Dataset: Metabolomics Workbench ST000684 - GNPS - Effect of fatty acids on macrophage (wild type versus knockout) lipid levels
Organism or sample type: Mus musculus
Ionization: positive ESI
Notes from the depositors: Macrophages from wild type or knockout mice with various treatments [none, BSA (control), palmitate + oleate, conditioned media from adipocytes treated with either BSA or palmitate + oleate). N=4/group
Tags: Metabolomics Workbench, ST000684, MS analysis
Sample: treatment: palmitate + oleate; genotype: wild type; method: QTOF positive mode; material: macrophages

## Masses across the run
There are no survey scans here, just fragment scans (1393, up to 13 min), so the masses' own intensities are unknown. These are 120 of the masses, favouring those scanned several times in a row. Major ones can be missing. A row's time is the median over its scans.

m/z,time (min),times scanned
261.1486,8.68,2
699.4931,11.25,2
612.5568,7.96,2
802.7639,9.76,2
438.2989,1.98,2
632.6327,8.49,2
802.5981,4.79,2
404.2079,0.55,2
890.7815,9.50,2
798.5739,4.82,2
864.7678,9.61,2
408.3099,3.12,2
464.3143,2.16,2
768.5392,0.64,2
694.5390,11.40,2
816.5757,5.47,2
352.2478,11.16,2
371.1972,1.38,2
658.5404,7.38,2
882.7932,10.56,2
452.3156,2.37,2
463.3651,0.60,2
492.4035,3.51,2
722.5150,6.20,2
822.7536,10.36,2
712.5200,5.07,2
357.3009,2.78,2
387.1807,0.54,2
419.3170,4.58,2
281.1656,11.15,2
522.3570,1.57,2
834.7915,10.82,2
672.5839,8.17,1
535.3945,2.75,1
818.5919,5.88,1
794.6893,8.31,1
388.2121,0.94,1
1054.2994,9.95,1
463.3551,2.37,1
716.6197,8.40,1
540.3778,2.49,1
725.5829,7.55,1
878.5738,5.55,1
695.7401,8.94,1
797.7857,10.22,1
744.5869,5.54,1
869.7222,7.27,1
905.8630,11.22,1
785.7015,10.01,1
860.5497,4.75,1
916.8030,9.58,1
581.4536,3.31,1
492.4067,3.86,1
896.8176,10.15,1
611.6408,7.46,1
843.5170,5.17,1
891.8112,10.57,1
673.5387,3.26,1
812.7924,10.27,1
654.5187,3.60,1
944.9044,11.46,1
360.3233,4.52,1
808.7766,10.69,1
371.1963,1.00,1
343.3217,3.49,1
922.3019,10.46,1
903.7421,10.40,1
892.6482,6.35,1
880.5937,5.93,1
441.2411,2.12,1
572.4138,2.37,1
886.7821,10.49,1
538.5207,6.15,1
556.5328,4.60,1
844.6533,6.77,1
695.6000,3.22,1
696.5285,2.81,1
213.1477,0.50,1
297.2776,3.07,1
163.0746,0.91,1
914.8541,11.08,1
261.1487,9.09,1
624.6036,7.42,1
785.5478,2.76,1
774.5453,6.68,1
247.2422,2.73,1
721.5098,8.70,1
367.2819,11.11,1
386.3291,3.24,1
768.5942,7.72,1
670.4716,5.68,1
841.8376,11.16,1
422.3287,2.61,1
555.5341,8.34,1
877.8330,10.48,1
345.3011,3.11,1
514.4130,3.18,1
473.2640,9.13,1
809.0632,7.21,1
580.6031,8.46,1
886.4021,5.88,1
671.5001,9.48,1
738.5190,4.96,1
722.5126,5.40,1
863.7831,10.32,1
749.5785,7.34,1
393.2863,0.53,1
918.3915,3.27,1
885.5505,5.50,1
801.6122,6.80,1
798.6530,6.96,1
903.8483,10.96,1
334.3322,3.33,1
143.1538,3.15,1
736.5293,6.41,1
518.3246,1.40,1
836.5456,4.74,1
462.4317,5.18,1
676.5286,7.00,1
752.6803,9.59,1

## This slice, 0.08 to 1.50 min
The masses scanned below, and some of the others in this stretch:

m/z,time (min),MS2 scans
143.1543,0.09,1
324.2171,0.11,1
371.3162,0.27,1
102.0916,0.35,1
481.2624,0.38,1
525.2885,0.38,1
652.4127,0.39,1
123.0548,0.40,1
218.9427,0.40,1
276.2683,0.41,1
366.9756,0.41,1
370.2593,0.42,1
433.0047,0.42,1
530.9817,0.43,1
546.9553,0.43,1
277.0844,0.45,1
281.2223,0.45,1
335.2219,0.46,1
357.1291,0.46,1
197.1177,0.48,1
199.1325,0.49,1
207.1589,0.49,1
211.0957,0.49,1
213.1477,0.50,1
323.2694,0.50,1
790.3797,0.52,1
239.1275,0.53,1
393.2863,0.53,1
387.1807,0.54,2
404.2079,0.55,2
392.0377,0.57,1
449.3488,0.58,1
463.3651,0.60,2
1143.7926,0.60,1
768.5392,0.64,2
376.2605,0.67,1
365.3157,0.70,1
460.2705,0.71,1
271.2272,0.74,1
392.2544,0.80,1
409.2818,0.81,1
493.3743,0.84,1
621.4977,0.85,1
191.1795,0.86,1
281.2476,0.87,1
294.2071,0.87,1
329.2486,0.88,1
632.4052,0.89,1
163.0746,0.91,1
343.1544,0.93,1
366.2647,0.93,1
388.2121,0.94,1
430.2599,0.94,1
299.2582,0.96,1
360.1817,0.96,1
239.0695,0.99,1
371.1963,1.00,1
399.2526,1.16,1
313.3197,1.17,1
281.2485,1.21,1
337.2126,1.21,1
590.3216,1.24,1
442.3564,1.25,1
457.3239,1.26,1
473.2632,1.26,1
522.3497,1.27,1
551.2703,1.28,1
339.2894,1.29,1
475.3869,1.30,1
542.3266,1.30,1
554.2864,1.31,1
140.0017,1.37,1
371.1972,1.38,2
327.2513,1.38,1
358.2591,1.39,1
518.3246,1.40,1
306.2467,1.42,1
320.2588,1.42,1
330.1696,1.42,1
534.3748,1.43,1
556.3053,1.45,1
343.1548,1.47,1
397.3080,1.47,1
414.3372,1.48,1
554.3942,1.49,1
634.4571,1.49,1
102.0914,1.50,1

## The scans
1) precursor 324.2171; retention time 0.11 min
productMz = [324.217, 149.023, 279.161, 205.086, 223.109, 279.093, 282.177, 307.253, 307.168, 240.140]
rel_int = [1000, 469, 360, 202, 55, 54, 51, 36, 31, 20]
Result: The ion is C18H30NO4+. A better scan would help confirm this. Estimated probability 0.96.
Assigned peaks:
149.023 C8H5O3+
240.140 C16H18NO+
279.161 C16H23O4+
324.217 C18H30NO4+ (precursor)

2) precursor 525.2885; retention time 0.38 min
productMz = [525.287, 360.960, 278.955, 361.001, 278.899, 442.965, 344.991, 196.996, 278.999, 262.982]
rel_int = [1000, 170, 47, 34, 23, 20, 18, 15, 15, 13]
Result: Ion formula probably C22H46NaO12+. Another ion of the same compound would help confirm this.

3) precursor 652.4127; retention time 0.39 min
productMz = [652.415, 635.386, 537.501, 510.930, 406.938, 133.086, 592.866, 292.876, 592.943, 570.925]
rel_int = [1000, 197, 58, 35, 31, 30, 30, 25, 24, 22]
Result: Ion formula probably C28H62NO15+. The call may need more than this one scan.

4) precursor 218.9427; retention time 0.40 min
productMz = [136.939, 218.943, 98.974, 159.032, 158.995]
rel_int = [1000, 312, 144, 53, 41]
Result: Likely inorganic or metal-containing ion. Estimated probability 0.80.

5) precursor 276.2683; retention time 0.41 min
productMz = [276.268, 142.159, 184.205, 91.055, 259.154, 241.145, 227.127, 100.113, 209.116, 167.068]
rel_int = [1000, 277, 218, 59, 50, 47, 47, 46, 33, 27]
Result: [M]+ of C19H34N; best candidate, uncertain: Benzyl-tributylammonium, CCCC[N+](CCCC)(CCCC)Cc1ccccc1. Estimated probability 0.53. Likely class: Benzene and substituted derivatives.
Ranked candidates for C19H34N [M]+:
Benzyl-tributylammonium, CCCC[N+](CCCC)(CCCC)Cc1ccccc1, p=0.53
none of these, p=0.47
Assigned peaks:
91.055 C7H7+
100.113 C6H14N+
142.159 C9H20N+
184.205 C12H26N+
276.268 C19H34N+ (precursor)

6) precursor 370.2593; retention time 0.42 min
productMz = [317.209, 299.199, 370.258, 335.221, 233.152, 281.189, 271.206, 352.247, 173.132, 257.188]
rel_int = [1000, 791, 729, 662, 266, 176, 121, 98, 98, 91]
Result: Likely formula C20H32O5 ([M+NH4]+, ion C20H36NO5+). Estimated probability 0.94. Likely class: Fatty Acyls.
Assigned peaks:
173.132 C13H17+
271.206 C19H27O+
281.189 C20H25O+
299.199 C20H27O2+
335.221 C20H31O4+
352.247 C20H34NO4+
370.258 C20H36NO5+ (precursor)

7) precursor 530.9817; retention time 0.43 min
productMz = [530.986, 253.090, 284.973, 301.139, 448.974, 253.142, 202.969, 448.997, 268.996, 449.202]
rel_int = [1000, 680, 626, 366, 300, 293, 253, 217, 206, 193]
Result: Likely inorganic or metal-containing ion. A better scan would help confirm this. Estimated probability 0.78.

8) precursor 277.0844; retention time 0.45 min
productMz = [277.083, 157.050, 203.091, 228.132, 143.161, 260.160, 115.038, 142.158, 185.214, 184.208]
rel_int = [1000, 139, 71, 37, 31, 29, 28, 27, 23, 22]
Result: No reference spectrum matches. Formula: undetermined.

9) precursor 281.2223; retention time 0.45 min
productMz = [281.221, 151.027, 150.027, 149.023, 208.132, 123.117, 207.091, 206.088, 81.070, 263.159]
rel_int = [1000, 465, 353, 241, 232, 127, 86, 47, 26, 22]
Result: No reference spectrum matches. Formula: undetermined. Fragments with one fitting formula: 123.117 C9H15+, 81.070 C6H9+.

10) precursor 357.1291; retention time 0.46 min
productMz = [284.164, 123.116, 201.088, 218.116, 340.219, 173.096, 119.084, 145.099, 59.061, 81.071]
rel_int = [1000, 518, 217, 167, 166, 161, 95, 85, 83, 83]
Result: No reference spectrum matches. Formula: undetermined. Fragments with one fitting formula: 123.116 C9H15+, 81.071 C6H9+, 59.061 C2H7N2+.

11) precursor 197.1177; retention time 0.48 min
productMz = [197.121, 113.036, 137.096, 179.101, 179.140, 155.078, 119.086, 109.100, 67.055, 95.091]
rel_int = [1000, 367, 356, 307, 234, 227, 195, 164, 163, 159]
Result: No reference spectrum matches. Formula: undetermined. Precursor loses C2H4O2 to 137.096. Fragments with one fitting formula: 119.086 C9H11+.

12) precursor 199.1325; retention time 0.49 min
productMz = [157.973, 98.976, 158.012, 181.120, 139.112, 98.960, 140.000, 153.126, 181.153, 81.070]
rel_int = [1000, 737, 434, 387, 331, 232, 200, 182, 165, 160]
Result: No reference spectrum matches. Formula: undetermined. Precursor loses CH2O2 to 153.126. Fragments with one fitting formula: 139.112 C9H15O+, 81.070 C6H9+.

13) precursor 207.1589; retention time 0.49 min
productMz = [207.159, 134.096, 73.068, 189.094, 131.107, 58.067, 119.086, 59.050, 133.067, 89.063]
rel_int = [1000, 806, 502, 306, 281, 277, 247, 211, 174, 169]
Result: Ion formula probably C10H23O4+. Another ion of the same compound would help confirm this.

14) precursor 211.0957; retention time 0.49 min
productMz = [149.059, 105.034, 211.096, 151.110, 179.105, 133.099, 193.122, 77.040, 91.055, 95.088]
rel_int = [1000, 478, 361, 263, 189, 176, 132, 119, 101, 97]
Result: Likely formula C11H14O4 ([M+H]+, ion C11H15O4+). A better scan would help confirm this. Estimated probability 0.84.
Ranked candidates for C11H14O4 [M+H]+:
2-(2-Hydroxyethoxy)ethyl benzoate, O=C(OCCOCCO)c1ccccc1, p=0.33
2-(methoxymethoxy)ethyl benzoate, COCOCCOC(=O)c1ccccc1, p=0.19
none of these, p=0.48
Assigned peaks:
91.055 C7H7+
105.034 C7H5O+
149.059 C9H9O2+
211.096 C11H15O4+ (precursor)

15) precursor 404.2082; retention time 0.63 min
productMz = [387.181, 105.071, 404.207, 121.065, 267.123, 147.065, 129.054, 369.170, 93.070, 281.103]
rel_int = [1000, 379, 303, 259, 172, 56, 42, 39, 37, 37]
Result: Likely formula C22H26O6 ([M+NH4]+, ion C22H30NO6+). Estimated probability 0.99.
Ranked candidates for C22H26O6 [M+NH4]+:
Cc1ccc(C2OC3COC(c4ccc(C)cc4)OC3C(C(O)CO)O2)cc1, p=0.47
Cc1cccc(C2OC3COC(c4cccc(C)c4)OC3C(C(O)CO)O2)c1, p=0.06
Cc1ccccc1C1OC2COC(c3ccccc3C)OC2C(C(O)CO)O1, p=0.05
Cc1ccc(C2OCC(C3OC(c4ccc(C)cc4)OC3C(O)CO)O2)cc1, p=0.04
none of these, p=0.38
Assigned peaks:
105.071 C8H9+
121.065 C8H9O+
129.054 C6H9O3+
147.065 C6H11O4+
267.123 C14H19O5+
387.181 C22H27O6+
404.207 C22H30NO6+ (precursor)

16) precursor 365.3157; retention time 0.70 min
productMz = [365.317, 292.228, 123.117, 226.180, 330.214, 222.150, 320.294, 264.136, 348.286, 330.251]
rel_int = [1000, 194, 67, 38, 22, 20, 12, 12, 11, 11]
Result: Ion formula probably C22H41N2O2+. A better scan would help confirm this. Estimated probability 0.72.
Ranked candidates for C22H40N2O2 [M+H]+:
CC(C)C1C(=O)N(C2CC(C)(C)NC(C)(C)C2)C(=O)C1CCC(C)(C)C, p=0.07
CCC(C)(CC)C1C(=O)N(C2CC(C)(C)NC(C)(C)C2)C(=O)C1C(C)C, p=0.04
none of these, p=0.89
Assigned peaks:
123.117 C9H15+
222.150 C13H20NO2+
226.180 C13H24NO2+
292.228 C18H30NO2+
320.294 C21H38NO+
365.317 C22H41N2O2+ (precursor)

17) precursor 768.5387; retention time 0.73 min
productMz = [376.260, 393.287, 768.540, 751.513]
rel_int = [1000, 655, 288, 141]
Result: [2M+NH4]+ of C21H33N3O3; best candidate, uncertain: CC(C)(C)C(=O)Nc1cc(NC(=O)C(C)(C)C)cc(NC(=O)C(C)(C)C)c1. Estimated probability 0.65. Likely class: Benzene and substituted derivatives. Another ion of the same compound would help confirm this.
Assigned peaks:
376.260 C21H34N3O3+
393.287 C21H37N4O3+
751.513 C42H67N6O6+
768.540 C42H70N7O6+ (precursor)

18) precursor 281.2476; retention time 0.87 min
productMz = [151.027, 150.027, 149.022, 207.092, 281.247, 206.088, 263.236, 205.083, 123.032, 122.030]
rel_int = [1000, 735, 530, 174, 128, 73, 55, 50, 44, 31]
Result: Ion formula probably C18H33O2+. Another ion of the same compound would help confirm this. Some main peaks are unassigned, so the spectrum may be mixed.

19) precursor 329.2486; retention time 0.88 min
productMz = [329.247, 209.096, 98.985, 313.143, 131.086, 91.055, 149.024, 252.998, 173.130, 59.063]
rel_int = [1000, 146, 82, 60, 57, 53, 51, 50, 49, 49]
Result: The ion is C22H33O2+.

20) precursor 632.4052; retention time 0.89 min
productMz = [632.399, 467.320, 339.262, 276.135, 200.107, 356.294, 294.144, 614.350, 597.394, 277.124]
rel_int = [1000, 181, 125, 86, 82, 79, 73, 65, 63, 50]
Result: Tentatively CCCCCCCCCCCCCC(=O)NCC(=O)NC(C)C(=O)NC(CCC(N)=O)C(=O)NC(Cc1ccccc1)C(=O)O or a related isomer (C33H53N5O7, [M+H]+). A better scan would help confirm this. Estimated probability 0.54.
Assigned peaks:
200.107 C13H14NO+
276.135 C14H18N3O3+
277.124 C19H17O2+
294.144 C14H20N3O4+
356.294 C24H38NO+
467.320 C31H39N4+
632.399 C33H54N5O7+ (precursor)

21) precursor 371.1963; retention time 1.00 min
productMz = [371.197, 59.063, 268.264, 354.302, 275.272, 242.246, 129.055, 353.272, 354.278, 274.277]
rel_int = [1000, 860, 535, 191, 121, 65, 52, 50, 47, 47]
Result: The ion is C21H27N2O4+. Another ion of the same compound would help confirm this.

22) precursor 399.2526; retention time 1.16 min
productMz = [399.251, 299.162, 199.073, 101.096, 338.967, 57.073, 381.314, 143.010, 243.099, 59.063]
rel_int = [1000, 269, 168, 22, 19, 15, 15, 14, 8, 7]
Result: Tri(butoxyethyl)phosphate, C18H39O7P, [M+H]+, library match (level 2). SMILES CCCCOCCOP(=O)(OCCOCCCC)OCCOCCCC Could also be CCCCOC(C)OP(=O)(OC(C)OCCCC)OC(C)OCCCC. Class: Organic acids and derivatives / Organic phosphoric acids and derivatives.
Assigned peaks:
101.096 C6H13O+
143.010 C2H8O5P+
199.073 C6H16O5P+
243.099 C8H20O6P+
299.162 C12H28O6P+
399.251 C18H40O7P+ (precursor)

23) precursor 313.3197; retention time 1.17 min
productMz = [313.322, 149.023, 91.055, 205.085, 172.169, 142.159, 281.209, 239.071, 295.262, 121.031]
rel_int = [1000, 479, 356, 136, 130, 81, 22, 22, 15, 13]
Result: Likely formula C19H40N2O ([M+H]+, ion C19H41N2O+).

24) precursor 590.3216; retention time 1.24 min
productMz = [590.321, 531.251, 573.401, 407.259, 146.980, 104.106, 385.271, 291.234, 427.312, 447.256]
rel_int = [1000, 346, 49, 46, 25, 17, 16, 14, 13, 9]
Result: Likely the lipid LPC 22:6 (C30H50NO7P, [M+Na]+). Estimated probability 0.74.
Assigned peaks:
104.106 C5H14NO+
407.259 C27H35O3+
531.251 C27H41NaO7P+
590.321 C30H50NNaO7P+ (precursor)

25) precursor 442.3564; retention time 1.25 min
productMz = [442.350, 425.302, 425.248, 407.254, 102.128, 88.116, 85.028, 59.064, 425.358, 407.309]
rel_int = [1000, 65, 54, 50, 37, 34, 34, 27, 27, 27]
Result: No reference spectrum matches. Formula: undetermined. Fragments with one fitting formula: 102.128 C6H16N+, 85.028 C4H5O2+.

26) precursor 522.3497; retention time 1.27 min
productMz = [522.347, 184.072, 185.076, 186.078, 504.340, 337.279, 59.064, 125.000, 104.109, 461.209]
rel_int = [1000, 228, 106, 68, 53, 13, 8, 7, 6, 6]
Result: Ion formula probably C26H51NO7P+. What was isolated is the M+2 isotope of that ion. Estimated probability 0.69.

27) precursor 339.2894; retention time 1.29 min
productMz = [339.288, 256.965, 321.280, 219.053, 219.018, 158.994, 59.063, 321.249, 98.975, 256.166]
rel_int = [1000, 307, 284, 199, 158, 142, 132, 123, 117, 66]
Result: Ion formula probably C21H39O3+.

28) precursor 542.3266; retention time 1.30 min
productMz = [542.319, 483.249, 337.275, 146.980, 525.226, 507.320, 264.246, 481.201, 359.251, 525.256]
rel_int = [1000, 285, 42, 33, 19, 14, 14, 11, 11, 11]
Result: Likely formula C26H50NO7P ([M+Na]+, ion C26H50NNaO7P+). Estimated probability 0.92. Likely class: Glycerophospholipids.
Assigned peaks:
337.275 C21H37O3+
483.249 C23H41NaO7P+
542.319 C26H50NNaO7P+ (precursor)

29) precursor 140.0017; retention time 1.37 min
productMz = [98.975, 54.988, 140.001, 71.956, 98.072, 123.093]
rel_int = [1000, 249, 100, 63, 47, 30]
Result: Likely inorganic or metal-containing ion. Estimated probability 0.80.

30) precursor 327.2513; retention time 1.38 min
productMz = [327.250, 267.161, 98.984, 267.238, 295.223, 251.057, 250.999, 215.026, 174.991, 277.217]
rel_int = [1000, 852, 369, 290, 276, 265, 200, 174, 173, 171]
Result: Ion formula probably C19H35O4+. A better scan would help confirm this.

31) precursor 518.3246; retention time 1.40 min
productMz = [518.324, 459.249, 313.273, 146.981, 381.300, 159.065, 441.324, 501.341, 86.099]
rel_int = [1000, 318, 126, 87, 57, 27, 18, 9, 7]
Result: Likely the lipid LPC 16:0 (C24H50NO7P, [M+Na]+). Estimated probability 0.78.
Assigned peaks:
146.981 C2H5NaO4P+
159.065 C7H11O4+
313.273 C19H37O3+
459.249 C21H41NaO7P+
518.324 C24H50NNaO7P+ (precursor)

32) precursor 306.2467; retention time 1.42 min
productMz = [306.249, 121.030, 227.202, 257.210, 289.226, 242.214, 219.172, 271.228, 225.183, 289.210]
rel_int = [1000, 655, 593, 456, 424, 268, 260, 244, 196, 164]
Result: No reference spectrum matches. Formula: undetermined.

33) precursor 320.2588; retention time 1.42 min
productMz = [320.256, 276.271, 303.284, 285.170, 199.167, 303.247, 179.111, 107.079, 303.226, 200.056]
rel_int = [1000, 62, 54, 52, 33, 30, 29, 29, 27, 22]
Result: The ion is C20H34NO2+.

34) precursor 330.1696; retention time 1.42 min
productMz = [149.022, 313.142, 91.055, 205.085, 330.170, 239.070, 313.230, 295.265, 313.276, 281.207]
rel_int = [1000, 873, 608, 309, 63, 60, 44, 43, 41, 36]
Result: [M+NH4]+ of C19H20O4: Benzyl butyl phthalate, CCCCOC(=O)c1ccccc1C(=O)OCc1ccccc1, or an isomer much like it. Estimated probability 0.98. Likely class: Benzene and substituted derivatives.
Assigned peaks:
91.055 C7H7+
149.022 C8H5O3+
205.085 C12H13O3+
313.142 C19H21O4+
330.170 C19H24NO4+ (precursor)

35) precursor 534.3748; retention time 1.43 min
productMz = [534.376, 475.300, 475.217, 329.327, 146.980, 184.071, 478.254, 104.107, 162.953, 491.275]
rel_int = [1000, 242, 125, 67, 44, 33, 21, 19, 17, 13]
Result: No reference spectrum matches. Formula: undetermined. Precursor loses C3H9N to 475.300. Fragments with one fitting formula: 104.107 C5H14NO+.

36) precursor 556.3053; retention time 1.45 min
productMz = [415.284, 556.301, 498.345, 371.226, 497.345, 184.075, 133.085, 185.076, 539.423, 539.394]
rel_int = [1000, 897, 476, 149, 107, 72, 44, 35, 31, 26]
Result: Ion formula probably C28H47NO8P+. Estimated probability 0.75. Likely class: Glycerophospholipids.
Assigned peaks:
184.075 C12H10NO+
371.226 C26H29NO+•
415.284 C26H39O4+
556.301 C28H47NO8P+ (precursor)

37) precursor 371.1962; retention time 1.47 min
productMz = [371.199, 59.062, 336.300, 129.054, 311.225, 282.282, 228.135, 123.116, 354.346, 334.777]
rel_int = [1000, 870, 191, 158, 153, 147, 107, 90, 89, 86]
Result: Ion formula probably C21H27N2O4+. Another ion of the same compound would help confirm this.

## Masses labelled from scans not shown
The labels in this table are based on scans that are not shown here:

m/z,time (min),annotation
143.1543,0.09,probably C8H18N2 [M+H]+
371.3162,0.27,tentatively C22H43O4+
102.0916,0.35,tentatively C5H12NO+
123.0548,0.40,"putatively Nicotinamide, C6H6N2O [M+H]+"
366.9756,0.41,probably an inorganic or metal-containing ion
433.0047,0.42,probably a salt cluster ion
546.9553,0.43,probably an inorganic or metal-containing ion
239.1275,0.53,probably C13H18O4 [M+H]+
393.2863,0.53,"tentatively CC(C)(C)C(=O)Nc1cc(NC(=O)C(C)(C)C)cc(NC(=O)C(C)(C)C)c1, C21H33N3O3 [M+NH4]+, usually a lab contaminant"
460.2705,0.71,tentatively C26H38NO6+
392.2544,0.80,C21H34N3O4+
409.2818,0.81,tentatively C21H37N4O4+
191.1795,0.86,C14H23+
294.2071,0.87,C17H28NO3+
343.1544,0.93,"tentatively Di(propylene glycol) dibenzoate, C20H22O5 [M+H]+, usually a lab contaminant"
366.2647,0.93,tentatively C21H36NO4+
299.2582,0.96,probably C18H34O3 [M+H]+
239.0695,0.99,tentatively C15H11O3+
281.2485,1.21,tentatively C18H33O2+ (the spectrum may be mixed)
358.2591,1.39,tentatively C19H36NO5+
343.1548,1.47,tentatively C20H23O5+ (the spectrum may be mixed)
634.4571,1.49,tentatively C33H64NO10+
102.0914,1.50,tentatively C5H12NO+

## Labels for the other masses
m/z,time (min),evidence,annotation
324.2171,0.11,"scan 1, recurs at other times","probably C18H30NO4+ (perhaps background, or a peak's tail)"
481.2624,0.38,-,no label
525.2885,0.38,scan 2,tentatively C22H46NaO12+
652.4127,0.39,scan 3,tentatively C28H62NO15+
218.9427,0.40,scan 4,probably an inorganic or metal-containing ion
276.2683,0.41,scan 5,"tentatively Benzyl-tributylammonium, C19H34N [M]+, usually a lab contaminant"
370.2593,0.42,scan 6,probably C20H32O5 [M+NH4]+
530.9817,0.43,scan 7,probably an inorganic or metal-containing ion
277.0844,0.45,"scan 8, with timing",probably [M+K]+ of the molecule that gives 239.1275 (C13H18O4)
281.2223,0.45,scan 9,no label
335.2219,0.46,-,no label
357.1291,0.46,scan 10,no label
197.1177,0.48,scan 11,no label
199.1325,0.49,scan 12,no label
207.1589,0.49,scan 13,tentatively C10H23O4+
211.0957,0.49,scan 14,probably C11H14O4 [M+H]+
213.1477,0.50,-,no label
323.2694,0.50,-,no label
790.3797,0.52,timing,probably [2M+NH4]+ of the molecule that gives 404.2079 (C22H26O6)
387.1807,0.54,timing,probably [M+H]+ of the molecule that gives 404.2079 (C22H26O6)
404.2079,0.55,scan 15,probably C22H26O6 [M+NH4]+
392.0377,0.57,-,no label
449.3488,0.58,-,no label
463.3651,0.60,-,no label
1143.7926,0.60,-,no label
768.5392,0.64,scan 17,"tentatively CC(C)(C)C(=O)Nc1cc(NC(=O)C(C)(C)C)cc(NC(=O)C(C)(C)C)c1, C21H33N3O3 [2M+NH4]+, usually a lab contaminant"
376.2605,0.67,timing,"probably [M+H]+ of the molecule that gives 768.5392 (C21H33N3O3), usually a lab contaminant"
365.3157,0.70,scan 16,tentatively C22H41N2O2+
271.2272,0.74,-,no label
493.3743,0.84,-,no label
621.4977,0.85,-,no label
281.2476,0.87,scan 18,tentatively C18H33O2+ (the spectrum may be mixed)
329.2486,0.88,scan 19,probably C22H33O2+
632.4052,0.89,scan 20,"tentatively CCCCCCCCCCCCCC(=O)NCC(=O)NC(C)C(=O)NC(CCC(N)=O)C(=O)NC(Cc1ccccc1)C(=O)O or an isomer, C33H53N5O7 [M+H]+"
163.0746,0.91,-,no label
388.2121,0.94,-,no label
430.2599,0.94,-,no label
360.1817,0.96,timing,"probably [M+NH4]+ of the molecule that gives 343.1544 (tentatively Di(propylene glycol) dibenzoate), usually a lab contaminant"
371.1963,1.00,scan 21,probably C21H27N2O4+
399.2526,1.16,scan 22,"putatively Tri(butoxyethyl)phosphate or an isomer, C18H39O7P [M+H]+, usually a lab contaminant"
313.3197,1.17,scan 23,probably C19H40N2O [M+H]+
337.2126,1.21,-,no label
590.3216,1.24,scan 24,"likely LPC 22:6, C30H50NO7P [M+Na]+"
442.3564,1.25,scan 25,no label
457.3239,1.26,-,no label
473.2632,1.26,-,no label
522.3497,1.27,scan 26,perhaps an isotope peak of C26H51NO7P+
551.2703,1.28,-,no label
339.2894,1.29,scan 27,tentatively C21H39O3+
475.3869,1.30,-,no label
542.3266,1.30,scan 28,probably C26H50NO7P [M+Na]+
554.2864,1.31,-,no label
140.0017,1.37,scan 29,probably an inorganic or metal-containing ion
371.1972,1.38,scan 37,tentatively C21H27N2O4+
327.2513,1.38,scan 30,tentatively C19H35O4+
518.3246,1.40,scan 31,"likely LPC 16:0, C24H50NO7P [M+Na]+"
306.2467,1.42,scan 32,no label
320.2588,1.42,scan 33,probably C20H34NO2+
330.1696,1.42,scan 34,"Benzyl butyl phthalate or an isomer, C19H20O4 [M+NH4]+, usually a lab contaminant"
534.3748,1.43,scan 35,no label
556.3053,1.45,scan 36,tentatively C28H47NO8P+
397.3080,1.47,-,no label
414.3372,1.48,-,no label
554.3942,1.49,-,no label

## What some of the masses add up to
- At 0.53 min, 2 masses probably come from one molecule, C13H18O4: 239.1275 [M+H]+ and 277.0844 [M+K]+.
- At 0.55 min, 3 masses probably come from one molecule, C22H26O6: 404.2079 [M+NH4]+, 387.1807 [M+H]+ and 790.3797 [2M+NH4]+.
- At 0.64 min, 2 masses probably come from one molecule, tentatively CC(C)(C)C(=O)Nc1cc(NC(=O)C(C)(C)C)cc(NC(=O)C(C)(C)C)c1 (C21H33N3O3), usually a lab contaminant: 768.5392 [2M+NH4]+ and 376.2605 [M+H]+.
- At 0.93 min, 2 masses probably come from one molecule, tentatively Di(propylene glycol) dibenzoate (C20H22O5), usually a lab contaminant: 343.1544 [M+H]+ and 360.1817 [M+NH4]+.